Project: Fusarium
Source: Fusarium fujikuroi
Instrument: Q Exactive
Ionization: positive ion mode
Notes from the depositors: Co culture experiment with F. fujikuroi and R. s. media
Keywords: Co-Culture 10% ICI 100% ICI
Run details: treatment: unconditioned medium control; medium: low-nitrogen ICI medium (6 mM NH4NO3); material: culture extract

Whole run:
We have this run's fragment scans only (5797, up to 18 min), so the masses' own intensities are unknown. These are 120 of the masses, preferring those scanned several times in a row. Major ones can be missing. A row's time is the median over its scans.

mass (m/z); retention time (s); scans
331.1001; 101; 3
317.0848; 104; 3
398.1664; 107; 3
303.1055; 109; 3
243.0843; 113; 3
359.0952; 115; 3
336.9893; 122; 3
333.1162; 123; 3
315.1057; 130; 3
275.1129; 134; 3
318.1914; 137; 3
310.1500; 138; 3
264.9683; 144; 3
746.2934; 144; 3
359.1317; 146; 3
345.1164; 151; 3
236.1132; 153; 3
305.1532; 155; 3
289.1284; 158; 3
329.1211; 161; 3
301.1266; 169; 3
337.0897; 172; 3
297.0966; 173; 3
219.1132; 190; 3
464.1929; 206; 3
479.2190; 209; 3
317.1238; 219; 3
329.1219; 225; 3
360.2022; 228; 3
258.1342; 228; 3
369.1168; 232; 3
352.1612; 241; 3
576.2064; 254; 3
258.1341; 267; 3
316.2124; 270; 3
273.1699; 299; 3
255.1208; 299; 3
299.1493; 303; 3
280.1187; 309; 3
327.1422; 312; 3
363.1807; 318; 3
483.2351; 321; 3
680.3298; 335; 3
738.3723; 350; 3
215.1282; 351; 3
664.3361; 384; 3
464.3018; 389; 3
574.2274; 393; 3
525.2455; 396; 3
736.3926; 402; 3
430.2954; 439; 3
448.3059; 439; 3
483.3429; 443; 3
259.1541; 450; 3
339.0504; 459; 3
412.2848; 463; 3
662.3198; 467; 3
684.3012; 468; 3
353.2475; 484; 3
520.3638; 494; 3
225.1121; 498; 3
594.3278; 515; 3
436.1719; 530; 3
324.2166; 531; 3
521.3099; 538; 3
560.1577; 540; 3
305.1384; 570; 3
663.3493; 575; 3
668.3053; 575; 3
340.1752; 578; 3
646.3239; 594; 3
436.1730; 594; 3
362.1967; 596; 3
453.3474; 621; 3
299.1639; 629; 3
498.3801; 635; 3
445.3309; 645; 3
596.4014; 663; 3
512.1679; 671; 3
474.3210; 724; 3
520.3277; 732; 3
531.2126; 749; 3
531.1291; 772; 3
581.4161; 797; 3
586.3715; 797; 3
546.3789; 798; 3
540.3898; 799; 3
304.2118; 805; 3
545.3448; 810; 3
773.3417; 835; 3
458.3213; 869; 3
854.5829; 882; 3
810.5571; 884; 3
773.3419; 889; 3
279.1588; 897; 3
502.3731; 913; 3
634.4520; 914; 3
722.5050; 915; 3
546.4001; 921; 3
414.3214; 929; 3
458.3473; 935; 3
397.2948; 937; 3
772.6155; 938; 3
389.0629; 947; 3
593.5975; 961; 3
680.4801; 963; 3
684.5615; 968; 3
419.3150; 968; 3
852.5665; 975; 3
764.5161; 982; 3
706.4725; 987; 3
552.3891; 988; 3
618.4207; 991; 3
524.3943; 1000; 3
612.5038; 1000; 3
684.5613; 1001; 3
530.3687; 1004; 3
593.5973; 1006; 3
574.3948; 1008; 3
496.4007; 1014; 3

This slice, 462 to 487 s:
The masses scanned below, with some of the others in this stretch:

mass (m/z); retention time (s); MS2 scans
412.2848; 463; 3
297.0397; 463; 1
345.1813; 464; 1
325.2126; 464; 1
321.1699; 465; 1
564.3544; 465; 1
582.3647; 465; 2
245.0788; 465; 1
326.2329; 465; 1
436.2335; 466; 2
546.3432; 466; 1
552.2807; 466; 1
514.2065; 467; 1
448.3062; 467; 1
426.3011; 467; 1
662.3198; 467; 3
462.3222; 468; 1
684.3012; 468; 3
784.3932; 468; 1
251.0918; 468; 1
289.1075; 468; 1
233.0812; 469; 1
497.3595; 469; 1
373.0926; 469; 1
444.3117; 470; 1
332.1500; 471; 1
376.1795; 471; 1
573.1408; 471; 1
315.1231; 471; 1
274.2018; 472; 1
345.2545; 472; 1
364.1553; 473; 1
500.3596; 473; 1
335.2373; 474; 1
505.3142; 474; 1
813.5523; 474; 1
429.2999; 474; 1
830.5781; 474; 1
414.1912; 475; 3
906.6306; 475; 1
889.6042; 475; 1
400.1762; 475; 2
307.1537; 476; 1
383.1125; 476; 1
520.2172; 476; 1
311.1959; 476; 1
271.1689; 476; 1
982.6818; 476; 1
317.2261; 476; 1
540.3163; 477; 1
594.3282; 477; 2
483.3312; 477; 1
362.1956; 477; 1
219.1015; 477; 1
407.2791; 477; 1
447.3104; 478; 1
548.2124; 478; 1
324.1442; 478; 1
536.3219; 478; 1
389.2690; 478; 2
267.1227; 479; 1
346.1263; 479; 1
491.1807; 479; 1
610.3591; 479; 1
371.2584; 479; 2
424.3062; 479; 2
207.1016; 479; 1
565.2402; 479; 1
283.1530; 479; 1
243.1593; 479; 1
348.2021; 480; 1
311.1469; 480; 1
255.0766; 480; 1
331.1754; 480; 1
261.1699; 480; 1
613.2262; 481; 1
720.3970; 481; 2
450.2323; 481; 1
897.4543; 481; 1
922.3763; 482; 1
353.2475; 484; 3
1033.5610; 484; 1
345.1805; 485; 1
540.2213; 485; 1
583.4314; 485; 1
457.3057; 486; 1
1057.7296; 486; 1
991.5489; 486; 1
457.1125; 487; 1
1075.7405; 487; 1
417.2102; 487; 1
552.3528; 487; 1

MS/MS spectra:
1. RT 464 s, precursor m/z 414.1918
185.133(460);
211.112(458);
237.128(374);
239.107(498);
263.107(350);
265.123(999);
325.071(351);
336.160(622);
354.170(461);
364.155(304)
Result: Mass differences fit C8H13NO5 to 211.112. Ion C23H28NO6+, likely [M+H]+ of C23H27NO6; structure open.

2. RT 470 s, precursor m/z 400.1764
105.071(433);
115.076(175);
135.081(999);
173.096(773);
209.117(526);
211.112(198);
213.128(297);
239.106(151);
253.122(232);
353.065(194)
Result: Low-mass fragments fit 105.071 C8H9+. Tentative formulas, best first: C22H26NO6+, score 0.76. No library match.

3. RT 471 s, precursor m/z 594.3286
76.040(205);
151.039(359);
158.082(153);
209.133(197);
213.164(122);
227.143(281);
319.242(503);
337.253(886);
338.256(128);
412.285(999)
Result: Low-mass fragments fit 76.040 C2H6NO2+. Tentative formulas, best first: C31H48NO10+, score 0.47. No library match.

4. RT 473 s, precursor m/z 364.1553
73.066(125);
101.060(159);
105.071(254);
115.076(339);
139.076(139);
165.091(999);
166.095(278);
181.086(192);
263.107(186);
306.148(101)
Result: Ion formula probably C22H22NO4+. A better scan would help confirm this.

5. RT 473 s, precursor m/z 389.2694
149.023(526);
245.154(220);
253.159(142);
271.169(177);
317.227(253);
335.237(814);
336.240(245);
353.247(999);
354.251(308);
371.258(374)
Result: The ion is C24H37O4+.

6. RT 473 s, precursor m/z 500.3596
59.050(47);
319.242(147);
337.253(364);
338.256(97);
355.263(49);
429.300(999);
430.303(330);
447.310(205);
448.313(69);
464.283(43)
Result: Ion C27H50NO7+, likely [M+NH4]+ of C27H46O7; structure open.
Chance of each structure for C27H46O7 [M+NH4]+: CC(CCC(=O)OCC(O)CO)C1CCC2C3C(O)CC4CC(O)CCC4(C)C3CC(O)C12C (in silico) 0.09; CC(CCC(=O)OC(CO)CO)C1CCC2C3C(O)CC4CC(O)CCC4(C)C3CC(O)C12C (in silico) 0.03; other 0.88

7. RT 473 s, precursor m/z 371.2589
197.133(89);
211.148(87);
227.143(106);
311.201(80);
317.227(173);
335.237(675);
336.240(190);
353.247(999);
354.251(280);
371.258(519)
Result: Level 3: related to the [M+H-2H2O]+ ion of 3alpha,6beta,7beta,12alpha-Tetrahydroxy-5beta-cholan-24-oic Acid, CC(CCC(=O)O)C1CCC2C3C(O)C(O)C4CC(O)CCC4(C)C3CC(O)C12C, with -H2O (-18.0106 Da). Ion formula C24H35O3+. Treat the relationship as a lead only.

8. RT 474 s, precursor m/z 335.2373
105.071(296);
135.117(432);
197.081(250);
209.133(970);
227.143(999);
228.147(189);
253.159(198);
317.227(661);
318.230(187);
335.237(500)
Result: Ion formula probably C24H31O+. May be an in-source fragment.

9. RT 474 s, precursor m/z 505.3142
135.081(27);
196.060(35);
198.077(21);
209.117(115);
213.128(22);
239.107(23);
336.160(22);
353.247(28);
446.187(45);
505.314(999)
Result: Elutes with scan 6, and the two masses fit one molecule, C27H46O7, as [M+NH4]+ there and [M+Na]+ here. The ion is then C27H46NaO7+.

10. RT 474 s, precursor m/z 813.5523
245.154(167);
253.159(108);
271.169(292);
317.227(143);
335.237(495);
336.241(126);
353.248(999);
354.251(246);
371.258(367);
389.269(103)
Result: The ion is C48H77O10+.

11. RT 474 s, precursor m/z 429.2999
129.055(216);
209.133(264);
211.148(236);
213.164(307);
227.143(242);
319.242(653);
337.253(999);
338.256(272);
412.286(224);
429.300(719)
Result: Ion C27H41O4+, likely [M+H-2H2O]+ of C27H44O6; structure open.

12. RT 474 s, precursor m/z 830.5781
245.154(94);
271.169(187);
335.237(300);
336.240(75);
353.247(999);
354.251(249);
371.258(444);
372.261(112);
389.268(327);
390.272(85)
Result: The ion is C48H80NO10+. This ion alone may not settle the call.

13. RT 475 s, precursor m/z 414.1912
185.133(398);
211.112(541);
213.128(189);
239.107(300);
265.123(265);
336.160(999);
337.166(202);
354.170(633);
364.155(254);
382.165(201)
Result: Ion C23H28NO6+, likely [M+H]+ of C23H27NO6; structure open.

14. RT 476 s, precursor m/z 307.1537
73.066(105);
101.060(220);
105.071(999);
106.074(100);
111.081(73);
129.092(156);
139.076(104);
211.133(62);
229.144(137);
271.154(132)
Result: Ion formula probably C17H23O5+.

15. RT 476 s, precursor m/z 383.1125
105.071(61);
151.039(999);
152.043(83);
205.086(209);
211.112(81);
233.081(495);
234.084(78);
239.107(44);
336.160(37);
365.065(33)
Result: Ion C21H19O7+, likely [M+H]+ of C21H18O7; structure open.
Chance of each structure: mitorubrin, CC=CC1=CC2=CC(=O)C(C)(OC(=O)c3c(C)cc(O)cc3O)C(=O)C2=CO1 as [M+H]+ 0.32; Talaraculone F, Cc1cc(O)cc(O)c1C(=O)OC1C2=COC(C=CCO)=CC2=CC(=O)C1(C)O as [M+H-H2O]+ 0.06; Purpurquinone C, CC=CC1=CC2=CC(=O)C(C)(OC(=O)c3c(C)cc(O)cc3O)C(=O)C2(O)CO1 as [M+H-H2O]+ 0.05; other 0.57

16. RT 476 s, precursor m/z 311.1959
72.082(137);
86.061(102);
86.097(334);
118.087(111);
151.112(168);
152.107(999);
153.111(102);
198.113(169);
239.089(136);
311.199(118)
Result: The ion is C16H27N2O4+. A better scan would help confirm this.

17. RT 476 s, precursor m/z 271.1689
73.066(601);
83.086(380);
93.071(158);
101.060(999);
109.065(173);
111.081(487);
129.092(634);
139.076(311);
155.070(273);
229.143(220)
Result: The ion is C18H23O2+.

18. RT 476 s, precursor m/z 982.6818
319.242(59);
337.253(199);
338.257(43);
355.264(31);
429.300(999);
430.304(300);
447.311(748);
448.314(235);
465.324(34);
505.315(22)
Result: Appears at about the same time as scan 6, and together they fit one molecule, C27H46O7, as [M+NH4]+ there and [2M+NH4]+ here. So this ion is probably C54H96NO14+.

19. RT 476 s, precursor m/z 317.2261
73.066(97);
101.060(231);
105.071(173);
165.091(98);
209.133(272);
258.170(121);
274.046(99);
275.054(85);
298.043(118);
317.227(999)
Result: Low-mass fragments fit 105.071 C8H9+, 101.060 C5H9O2+, 73.066 C4H9O+. No confident formula. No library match.

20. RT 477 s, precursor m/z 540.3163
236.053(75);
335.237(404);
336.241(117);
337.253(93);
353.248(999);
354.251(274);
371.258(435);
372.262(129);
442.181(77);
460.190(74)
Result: Ion C28H46NO9+, likely [M+NH4]+ of C28H42O9; structure open. Much of the strong signal is not assigned to this ion.

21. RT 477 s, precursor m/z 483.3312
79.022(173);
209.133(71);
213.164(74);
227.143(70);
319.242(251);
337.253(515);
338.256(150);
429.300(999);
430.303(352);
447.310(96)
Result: Comes out with scan 6, and the two masses fit one molecule, C27H46O7, as [M+NH4]+ there and [M+H]+ here. So this ion is probably C27H47O7+.
Chance of each structure for C27H46O7 [M+H]+: CC(CCC(=O)OCC(O)CO)C1CCC2C3C(O)CC4CC(O)CCC4(C)C3CC(O)C12C (in silico) 0.15; CC(CCC(=O)OC(CO)CO)C1CCC2C3C(O)CC4CC(O)CCC4(C)C3CC(O)C12C (in silico) 0.05; other 0.80

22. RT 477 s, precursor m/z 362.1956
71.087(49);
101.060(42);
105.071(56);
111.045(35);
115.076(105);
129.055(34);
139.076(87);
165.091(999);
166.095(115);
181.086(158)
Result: Ion C20H28NO5+, likely [M+NH4]+ of C20H24O5; structure open.

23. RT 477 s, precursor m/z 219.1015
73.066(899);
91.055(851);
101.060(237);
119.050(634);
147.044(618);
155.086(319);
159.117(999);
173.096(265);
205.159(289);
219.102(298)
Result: The ion is C13H15O3+.

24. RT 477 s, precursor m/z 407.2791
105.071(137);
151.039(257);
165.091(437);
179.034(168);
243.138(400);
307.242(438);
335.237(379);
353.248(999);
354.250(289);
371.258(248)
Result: Formula C24H38O5, ion [M+H]+. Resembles 3-alpha-7-beta-12-keto (C1C(O)C2C(CC(=O)C3(C)C(C(C)CCC(=O)O)CCC23)C2(C)CCC(O)CC12) but not peak for peak; possibly an isomer.

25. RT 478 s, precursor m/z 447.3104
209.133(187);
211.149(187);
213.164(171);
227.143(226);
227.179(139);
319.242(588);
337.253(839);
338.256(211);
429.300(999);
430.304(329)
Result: Appears at about the same time as scan 6, and the two masses fit one molecule, C27H46O7, as [M+NH4]+ there and [M+H-2H2O]+ here. That would make the ion C27H43O5+.

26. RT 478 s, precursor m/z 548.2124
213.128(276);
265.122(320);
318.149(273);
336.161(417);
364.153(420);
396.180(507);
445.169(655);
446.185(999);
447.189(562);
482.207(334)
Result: Ion formula probably C27H34NO11+.

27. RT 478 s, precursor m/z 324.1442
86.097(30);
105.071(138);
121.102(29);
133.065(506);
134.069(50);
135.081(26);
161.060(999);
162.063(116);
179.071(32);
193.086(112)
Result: The ion is C16H22NO6+.

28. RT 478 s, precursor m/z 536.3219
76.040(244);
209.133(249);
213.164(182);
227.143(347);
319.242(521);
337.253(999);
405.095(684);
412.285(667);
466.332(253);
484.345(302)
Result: Low-mass fragments fit 76.040 C2H6NO2+. No confident formula. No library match.

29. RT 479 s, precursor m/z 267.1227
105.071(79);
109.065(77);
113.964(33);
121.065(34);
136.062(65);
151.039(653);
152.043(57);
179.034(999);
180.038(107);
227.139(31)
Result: Ion C14H19O5+, likely [M+H]+ of C14H18O5; structure open.

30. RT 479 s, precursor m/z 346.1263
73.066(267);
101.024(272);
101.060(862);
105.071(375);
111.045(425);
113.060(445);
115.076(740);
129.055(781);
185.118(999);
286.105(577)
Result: The ion is C16H21NNaO6+. This ion alone may not settle the call.

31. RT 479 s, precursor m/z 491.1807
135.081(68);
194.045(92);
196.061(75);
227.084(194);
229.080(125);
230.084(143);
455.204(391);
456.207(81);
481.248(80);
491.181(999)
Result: Likely calcium adduct ion: CaC15H37N3O10S+.

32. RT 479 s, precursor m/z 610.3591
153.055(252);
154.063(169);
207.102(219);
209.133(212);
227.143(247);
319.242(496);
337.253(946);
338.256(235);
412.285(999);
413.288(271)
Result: Tentative formulas, best first: C32H52NO10+, score 0.49. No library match.

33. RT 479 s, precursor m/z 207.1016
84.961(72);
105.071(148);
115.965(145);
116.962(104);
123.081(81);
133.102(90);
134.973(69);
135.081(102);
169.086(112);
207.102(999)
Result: Mass differences fit C2H2O3 to 133.102. Low-mass fragments fit 133.102 C10H13+, 105.071 C8H9+. No confident formula. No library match.

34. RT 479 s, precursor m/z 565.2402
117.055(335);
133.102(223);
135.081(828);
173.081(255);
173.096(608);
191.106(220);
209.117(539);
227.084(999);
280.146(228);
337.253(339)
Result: Low-mass fragments fit 133.102 C10H13+, 117.055 C5H9O3+. No confident formula. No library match.

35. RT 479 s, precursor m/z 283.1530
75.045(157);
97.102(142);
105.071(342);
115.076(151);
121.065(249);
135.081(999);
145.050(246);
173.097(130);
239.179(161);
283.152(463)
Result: Ion C15H23O5+, likely [M+H]+ of C15H22O5; structure open.

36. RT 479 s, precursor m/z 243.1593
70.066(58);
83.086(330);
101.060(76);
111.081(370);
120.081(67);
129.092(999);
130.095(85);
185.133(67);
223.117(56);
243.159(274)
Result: Ion C13H23O4+, likely [M+H]+ of C13H22O4; structure open.

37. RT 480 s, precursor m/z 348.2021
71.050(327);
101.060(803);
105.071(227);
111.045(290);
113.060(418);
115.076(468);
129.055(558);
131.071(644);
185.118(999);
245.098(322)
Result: Ion C16H30NO7+, likely [M+NH4]+ of C16H26O7; structure open.

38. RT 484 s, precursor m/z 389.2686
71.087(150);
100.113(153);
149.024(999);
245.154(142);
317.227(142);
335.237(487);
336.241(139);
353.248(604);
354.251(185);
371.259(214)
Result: Comes out with scan 24, and together they fit one molecule, C24H38O5, as [M+H]+ there and [M+H-H2O]+ here. So this ion is probably C24H37O4+.

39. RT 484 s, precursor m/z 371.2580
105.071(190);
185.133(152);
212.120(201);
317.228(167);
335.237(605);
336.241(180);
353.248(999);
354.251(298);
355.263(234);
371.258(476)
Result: Appears at about the same time as scan 24, and together they fit one molecule, C24H38O5, as [M+H]+ there and [M+H-2H2O]+ here. The ion is then C24H35O3+.

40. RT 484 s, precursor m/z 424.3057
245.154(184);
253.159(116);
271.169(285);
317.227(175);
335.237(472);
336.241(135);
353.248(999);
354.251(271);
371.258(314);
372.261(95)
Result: Tentatively 7-Ketodeoxycholic acid, CC(CCC(=O)O)C1CCC2C3C(=O)CC4CC(O)CCC4(C)C3CC(O)C12C (C24H38O5, [M+NH4]+). Class: Steroids and steroid derivatives.
Chance of each structure for C24H38O5 [M+NH4]+: 7-Ketodeoxycholic acid, CC(CCC(=O)O)C1CCC2C3C(=O)CC4CC(O)CCC4(C)C3CC(O)C12C 0.65; other 0.35

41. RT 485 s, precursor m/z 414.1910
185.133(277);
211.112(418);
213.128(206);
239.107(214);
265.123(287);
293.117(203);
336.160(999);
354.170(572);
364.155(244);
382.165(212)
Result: The ion is C23H28NO6+.

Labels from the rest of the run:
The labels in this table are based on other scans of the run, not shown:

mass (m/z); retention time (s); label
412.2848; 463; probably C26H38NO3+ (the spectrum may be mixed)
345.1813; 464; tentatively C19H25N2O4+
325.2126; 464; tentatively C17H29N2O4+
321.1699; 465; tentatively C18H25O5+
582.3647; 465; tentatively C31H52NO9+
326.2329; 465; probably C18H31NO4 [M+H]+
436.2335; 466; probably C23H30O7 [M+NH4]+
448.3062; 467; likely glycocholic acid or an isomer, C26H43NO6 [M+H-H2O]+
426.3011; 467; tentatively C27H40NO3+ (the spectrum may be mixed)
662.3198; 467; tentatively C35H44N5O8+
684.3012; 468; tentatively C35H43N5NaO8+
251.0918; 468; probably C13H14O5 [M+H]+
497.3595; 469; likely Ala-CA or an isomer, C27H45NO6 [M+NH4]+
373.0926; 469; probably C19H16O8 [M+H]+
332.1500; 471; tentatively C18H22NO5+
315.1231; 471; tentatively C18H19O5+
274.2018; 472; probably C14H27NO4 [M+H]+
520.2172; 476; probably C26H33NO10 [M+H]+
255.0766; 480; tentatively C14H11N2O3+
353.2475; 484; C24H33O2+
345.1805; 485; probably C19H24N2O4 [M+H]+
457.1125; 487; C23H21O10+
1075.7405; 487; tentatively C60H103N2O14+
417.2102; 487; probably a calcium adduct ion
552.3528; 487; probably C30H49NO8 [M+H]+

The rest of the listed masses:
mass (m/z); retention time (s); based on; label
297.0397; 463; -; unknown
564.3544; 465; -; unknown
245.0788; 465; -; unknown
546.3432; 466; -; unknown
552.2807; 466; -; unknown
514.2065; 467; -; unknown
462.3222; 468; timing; probably [M+H-H2O]+ of the molecule that gives 497.3595 (likely Ala-CA or an isomer)
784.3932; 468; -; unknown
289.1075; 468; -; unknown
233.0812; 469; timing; probably [M+H-H2O]+ of the molecule that gives 251.0918 (C13H14O5)
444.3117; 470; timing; probably [M+H-2H2O]+ of the molecule that gives 497.3595 (likely Ala-CA or an isomer)
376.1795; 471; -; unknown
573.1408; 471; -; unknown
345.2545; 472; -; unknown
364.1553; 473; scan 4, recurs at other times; tentatively C22H22NO4+ (perhaps background, or a peak's tail)
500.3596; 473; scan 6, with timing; probably [M+NH4]+ of the molecule that gives 483.3312 (C27H46O7)
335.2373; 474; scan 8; tentatively C24H31O+
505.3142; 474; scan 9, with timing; probably [M+Na]+ of the molecule that gives 483.3312 (C27H46O7)
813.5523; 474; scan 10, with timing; probably [2M+H]+ of the molecule that gives 407.2791 (tentatively 3-alpha-7-beta-12-keto or an isomer)
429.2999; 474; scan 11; probably C27H44O6 [M+H-2H2O]+
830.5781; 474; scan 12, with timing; probably [2M+NH4]+ of the molecule that gives 407.2791 (tentatively 3-alpha-7-beta-12-keto or an isomer)
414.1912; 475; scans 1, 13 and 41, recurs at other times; probably C23H27NO6 [M+H]+ (perhaps background, or a peak's tail)
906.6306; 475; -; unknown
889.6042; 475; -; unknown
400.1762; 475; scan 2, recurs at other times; unknown (perhaps background, or a peak's tail)
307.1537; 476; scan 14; tentatively C17H23O5+
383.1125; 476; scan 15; probably C21H18O7 [M+H]+
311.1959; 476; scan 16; probably C16H27N2O4+
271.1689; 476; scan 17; C18H23O2+
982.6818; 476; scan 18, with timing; probably [2M+NH4]+ of the molecule that gives 483.3312 (C27H46O7)
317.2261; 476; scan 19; unknown
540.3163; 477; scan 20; probably C28H42O9 [M+NH4]+ (the spectrum may be mixed)
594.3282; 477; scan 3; unknown
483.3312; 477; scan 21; probably C27H46O7 [M+H]+
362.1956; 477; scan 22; probably C20H24O5 [M+NH4]+
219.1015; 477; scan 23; C13H15O3+
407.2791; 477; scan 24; tentatively 3-alpha-7-beta-12-keto or an isomer, C24H38O5 [M+H]+
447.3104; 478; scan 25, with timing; probably [M+H-2H2O]+ of the molecule that gives 483.3312 (C27H46O7)
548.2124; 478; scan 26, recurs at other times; tentatively C27H34NO11+ (perhaps background, or a peak's tail)
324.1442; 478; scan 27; C16H22NO6+
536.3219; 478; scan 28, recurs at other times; unknown (perhaps background, or a peak's tail)
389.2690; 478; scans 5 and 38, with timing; probably [M+H-H2O]+ of the molecule that gives 407.2791 (tentatively 3-alpha-7-beta-12-keto or an isomer)
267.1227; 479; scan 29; probably C14H18O5 [M+H]+
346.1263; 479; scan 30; probably C16H21NNaO6+
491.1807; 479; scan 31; probably a calcium adduct ion
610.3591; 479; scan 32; unknown
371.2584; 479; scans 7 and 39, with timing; probably [M+H-2H2O]+ of the molecule that gives 407.2791 (tentatively 3-alpha-7-beta-12-keto or an isomer)
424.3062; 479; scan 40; tentatively 7-Ketodeoxycholic acid, C24H38O5 [M+NH4]+
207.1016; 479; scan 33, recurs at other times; unknown (perhaps background, or a peak's tail)
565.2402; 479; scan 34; unknown
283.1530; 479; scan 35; probably C15H22O5 [M+H]+
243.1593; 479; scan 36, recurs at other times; probably C13H22O4 [M+H]+ (perhaps background, or a peak's tail)
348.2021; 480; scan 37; probably C16H26O7 [M+NH4]+
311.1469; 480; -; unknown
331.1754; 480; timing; probably [M+H]+ of the molecule that gives 348.2021 (C16H26O7)
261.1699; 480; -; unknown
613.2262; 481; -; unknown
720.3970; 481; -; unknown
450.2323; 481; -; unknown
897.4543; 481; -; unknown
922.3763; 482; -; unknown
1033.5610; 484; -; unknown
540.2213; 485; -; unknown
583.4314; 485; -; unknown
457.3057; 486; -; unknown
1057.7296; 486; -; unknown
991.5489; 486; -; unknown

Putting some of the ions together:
- At 468 s, 2 masses probably come from one molecule, C13H14O5: 251.0918 [M+H]+ and 233.0812 [M+H-H2O]+.
- At 469 s, 3 masses probably come from one molecule, likely Ala-CA or an isomer (C27H45NO6): 497.3595 [M+NH4]+, 462.3222 [M+H-H2O]+ and 444.3117 [M+H-2H2O]+.
- At 477 s, 5 masses probably come from one molecule, C27H46O7: 483.3312 [M+H]+, 505.3142 [M+Na]+, 500.3596 [M+NH4]+, 447.3104 [M+H-2H2O]+ and 982.6818 [2M+NH4]+.
- At 477 s, 5 masses probably come from one molecule, tentatively 3-alpha-7-beta-12-keto or an isomer (C24H38O5): 407.2791 [M+H]+, 389.2690 [M+H-H2O]+, 371.2584 [M+H-2H2O]+, 813.5523 [2M+H]+ and 830.5781 [2M+NH4]+.
- At 480 s, 2 masses probably come from one molecule, C16H26O7: 348.2021 [M+NH4]+ and 331.1754 [M+H]+.